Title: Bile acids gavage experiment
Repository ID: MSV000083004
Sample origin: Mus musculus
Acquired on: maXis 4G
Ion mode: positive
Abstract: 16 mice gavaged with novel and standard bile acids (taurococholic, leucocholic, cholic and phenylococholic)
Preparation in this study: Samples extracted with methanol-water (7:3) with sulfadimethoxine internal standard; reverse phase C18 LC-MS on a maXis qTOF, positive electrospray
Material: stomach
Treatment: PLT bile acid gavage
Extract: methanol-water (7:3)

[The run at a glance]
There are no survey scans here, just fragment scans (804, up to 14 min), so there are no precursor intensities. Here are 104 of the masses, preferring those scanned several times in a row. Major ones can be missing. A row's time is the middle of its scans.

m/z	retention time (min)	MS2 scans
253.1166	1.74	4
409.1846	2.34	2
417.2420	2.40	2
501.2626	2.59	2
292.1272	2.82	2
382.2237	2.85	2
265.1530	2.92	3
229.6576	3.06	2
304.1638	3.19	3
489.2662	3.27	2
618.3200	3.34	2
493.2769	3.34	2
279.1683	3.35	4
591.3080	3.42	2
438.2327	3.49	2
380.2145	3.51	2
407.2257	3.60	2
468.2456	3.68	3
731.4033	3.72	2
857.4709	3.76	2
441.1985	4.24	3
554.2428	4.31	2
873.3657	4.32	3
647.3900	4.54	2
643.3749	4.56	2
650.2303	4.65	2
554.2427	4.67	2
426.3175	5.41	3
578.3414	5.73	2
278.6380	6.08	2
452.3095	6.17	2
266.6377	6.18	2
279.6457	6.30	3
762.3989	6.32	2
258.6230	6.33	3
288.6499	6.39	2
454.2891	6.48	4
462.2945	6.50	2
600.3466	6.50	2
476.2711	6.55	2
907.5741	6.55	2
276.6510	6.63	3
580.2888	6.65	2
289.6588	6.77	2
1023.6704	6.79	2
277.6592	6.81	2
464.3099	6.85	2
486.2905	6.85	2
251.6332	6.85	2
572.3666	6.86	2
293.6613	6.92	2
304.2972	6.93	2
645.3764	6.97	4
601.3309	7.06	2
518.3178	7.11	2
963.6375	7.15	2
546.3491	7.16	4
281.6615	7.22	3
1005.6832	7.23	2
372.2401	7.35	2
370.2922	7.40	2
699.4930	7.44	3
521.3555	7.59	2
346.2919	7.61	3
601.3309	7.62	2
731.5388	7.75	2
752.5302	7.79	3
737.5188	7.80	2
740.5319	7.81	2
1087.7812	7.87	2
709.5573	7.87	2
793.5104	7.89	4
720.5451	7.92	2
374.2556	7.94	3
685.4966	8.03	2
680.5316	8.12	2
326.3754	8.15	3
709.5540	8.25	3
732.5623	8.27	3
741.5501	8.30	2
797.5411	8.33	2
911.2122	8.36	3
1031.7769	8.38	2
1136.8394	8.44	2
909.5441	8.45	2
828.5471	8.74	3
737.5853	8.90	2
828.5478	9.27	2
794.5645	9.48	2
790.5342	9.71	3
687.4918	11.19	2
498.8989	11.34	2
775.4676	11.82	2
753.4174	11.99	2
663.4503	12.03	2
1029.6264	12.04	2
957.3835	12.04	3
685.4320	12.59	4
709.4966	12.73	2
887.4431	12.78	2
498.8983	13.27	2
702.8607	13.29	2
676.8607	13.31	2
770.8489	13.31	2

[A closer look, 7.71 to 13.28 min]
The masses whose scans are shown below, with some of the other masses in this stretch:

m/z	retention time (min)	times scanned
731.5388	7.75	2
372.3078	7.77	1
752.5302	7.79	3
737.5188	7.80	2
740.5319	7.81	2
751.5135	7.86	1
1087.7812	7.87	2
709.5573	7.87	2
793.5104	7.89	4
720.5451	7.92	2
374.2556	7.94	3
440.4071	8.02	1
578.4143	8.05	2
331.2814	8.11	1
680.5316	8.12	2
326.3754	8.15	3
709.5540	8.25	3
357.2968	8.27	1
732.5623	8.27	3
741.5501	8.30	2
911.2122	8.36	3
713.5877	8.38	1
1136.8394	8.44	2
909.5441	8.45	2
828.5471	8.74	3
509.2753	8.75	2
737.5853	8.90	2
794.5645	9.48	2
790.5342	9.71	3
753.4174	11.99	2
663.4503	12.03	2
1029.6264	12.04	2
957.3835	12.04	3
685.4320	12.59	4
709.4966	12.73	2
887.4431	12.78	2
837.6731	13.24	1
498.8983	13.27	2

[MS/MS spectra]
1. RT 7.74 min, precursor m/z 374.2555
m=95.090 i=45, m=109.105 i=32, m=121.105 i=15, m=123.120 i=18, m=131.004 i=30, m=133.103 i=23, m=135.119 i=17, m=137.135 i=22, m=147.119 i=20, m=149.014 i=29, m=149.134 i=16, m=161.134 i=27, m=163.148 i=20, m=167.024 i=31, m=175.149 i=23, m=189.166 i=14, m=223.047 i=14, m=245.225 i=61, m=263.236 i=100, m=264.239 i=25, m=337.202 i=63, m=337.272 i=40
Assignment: Small ions: 163.148 C12H19+. No formula scored well. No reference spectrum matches.

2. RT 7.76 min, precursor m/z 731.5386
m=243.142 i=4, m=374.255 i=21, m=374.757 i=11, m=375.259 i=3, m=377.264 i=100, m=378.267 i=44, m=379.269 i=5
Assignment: Ion formula probably C42H76NaO8+. This scan alone may not settle the call.

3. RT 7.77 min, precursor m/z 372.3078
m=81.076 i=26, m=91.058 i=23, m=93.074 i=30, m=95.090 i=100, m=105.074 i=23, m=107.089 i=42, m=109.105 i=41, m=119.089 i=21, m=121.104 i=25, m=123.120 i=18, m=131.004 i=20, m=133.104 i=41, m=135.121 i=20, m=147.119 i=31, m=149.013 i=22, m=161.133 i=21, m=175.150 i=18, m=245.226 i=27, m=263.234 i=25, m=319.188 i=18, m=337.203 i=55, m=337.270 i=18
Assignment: Ion formula C21H42NO4+; adduct and structure open. Much of the strong signal is not assigned to this ion.

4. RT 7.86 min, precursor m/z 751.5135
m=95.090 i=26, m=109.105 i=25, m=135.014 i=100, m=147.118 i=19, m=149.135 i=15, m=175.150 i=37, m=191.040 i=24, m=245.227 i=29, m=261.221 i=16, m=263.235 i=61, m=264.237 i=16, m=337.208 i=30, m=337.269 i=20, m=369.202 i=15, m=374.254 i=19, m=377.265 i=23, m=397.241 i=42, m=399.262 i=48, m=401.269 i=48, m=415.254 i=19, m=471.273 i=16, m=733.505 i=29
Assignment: No formula scored well. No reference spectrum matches.

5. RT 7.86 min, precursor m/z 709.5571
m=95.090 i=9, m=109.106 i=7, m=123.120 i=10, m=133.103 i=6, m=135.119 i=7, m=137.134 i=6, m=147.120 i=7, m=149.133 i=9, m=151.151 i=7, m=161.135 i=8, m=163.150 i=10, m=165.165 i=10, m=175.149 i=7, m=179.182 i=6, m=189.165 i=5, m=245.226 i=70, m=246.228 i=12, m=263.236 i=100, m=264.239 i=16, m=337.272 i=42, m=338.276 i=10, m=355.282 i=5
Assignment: Ion formula probably C42H77O8+. This scan alone may not settle the call.
Peak formulas, by exact mass:
  263.236 C18H31O+
  245.226 C18H29+
  189.165 C14H21+
  175.149 C13H19+
  165.165 C12H21+
  149.133 C11H17+

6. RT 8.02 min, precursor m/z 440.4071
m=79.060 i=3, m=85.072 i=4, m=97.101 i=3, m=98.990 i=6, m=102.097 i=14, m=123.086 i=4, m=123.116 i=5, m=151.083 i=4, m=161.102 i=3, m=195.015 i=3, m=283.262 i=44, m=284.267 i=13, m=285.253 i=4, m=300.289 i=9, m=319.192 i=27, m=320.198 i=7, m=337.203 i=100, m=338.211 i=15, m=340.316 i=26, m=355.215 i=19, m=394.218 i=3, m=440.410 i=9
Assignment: Ion formula C27H54NO3+; adduct and structure open. This scan alone may not settle the call. Much of the strong signal is not assigned to this ion.

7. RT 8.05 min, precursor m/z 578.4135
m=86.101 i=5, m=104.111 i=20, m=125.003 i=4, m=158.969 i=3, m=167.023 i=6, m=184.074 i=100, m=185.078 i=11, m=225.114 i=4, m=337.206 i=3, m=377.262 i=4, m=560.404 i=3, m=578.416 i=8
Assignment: [M+H]+ of C30H60NO7P; a weak lead is CCCCCCCCC=CCCCCCCCCCCCC(=O)OCC(CO)OP(=O)([O-])OCC[N+](C)(C)C or something close to it. Likely class: Glycerophospholipids. This scan alone may not settle the call.
Peak formulas, by exact mass:
  578.416 C30H61NO7P+ precursor
  184.074 C5H15NO4P+

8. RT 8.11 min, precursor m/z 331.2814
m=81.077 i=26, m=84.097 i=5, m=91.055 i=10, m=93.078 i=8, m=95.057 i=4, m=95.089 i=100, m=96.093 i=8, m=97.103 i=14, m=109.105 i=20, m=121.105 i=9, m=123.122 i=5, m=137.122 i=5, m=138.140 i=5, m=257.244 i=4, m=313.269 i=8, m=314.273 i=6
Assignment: Ion formula C19H39O4+; adduct and structure open. Much of the strong signal is not assigned to this ion.

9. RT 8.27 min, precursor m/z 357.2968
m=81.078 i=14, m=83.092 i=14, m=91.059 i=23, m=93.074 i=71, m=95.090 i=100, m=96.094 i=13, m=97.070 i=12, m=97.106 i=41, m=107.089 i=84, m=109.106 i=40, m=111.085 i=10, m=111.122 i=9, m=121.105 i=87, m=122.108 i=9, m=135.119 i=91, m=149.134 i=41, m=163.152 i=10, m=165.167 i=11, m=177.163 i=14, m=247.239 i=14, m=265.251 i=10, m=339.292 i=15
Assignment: Ion formula C21H41O4+; adduct and structure open. Much of the strong signal is not assigned to this ion.

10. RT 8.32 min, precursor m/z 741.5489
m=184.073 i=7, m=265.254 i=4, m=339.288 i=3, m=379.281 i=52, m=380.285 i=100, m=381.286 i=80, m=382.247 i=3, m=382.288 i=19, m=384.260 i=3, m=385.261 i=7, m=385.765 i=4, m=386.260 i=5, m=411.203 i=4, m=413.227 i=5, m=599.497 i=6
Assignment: Ion formula probably C41H78N2O7P+. This ion alone may not settle the call.

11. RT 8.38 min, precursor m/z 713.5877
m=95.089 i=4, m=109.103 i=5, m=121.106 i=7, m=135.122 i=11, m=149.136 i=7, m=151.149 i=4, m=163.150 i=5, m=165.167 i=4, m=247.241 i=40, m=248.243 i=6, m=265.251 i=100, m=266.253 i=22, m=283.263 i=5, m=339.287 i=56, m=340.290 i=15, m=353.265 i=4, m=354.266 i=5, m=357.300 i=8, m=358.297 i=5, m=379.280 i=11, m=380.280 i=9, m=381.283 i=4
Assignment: Ion formula C42H81O8+; adduct and structure open. This scan alone may not settle the call.

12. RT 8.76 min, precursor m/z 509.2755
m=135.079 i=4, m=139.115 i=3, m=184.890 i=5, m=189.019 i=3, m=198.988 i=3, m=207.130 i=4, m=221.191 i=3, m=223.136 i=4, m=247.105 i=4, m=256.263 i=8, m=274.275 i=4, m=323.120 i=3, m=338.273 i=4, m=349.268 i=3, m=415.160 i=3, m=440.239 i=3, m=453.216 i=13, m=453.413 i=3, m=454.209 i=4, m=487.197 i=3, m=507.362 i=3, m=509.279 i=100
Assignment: Ion formula probably C29H43NaO4P+. This ion alone may not settle the call.

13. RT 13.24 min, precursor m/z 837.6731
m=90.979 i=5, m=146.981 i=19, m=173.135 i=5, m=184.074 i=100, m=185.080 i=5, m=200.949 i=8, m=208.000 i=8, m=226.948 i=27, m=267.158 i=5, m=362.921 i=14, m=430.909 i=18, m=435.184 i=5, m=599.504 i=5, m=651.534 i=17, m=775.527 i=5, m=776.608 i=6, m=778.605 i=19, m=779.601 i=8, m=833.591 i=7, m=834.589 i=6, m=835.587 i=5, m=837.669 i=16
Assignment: Ion formula C47H95N2NaO6P+; adduct and structure open. This ion alone may not settle the call.
Peak formulas, by exact mass:
  208.000 C3H8NNaO6P+
  146.981 C2H5NaO4P+

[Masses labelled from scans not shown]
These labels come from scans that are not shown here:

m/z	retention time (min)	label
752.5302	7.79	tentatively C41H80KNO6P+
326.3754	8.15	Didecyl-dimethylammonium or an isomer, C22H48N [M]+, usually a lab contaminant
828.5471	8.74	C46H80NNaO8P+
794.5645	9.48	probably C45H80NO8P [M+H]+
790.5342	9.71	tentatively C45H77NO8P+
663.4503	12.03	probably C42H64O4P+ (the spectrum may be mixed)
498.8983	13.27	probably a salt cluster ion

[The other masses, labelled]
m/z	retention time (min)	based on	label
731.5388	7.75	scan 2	tentatively C42H76NaO8+
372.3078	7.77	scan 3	probably C21H42NO4+ (the spectrum may be mixed)
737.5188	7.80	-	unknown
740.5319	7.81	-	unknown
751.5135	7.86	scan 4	unknown
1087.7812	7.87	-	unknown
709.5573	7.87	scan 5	tentatively C42H77O8+
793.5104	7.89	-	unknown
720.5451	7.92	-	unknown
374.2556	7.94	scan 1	unknown
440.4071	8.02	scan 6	probably C27H54NO3+ (the spectrum may be mixed)
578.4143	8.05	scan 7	tentatively CCCCCCCCC=CCCCCCCCCCCCC(=O)OCC(CO)OP(=O)([O-])OCC[N+](C)(C)C or an isomer, C30H60NO7P [M+H]+
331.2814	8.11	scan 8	probably C19H39O4+ (the spectrum may be mixed)
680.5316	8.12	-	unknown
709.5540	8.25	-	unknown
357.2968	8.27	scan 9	probably C21H41O4+ (the spectrum may be mixed)
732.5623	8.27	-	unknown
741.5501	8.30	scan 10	tentatively C41H78N2O7P+
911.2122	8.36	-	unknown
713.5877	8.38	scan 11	probably C42H81O8+
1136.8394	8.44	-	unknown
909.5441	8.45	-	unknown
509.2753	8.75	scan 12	tentatively C29H43NaO4P+
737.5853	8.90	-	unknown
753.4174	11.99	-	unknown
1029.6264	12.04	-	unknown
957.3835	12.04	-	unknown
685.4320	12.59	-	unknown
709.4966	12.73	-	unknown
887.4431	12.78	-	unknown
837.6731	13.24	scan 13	probably C47H95N2NaO6P+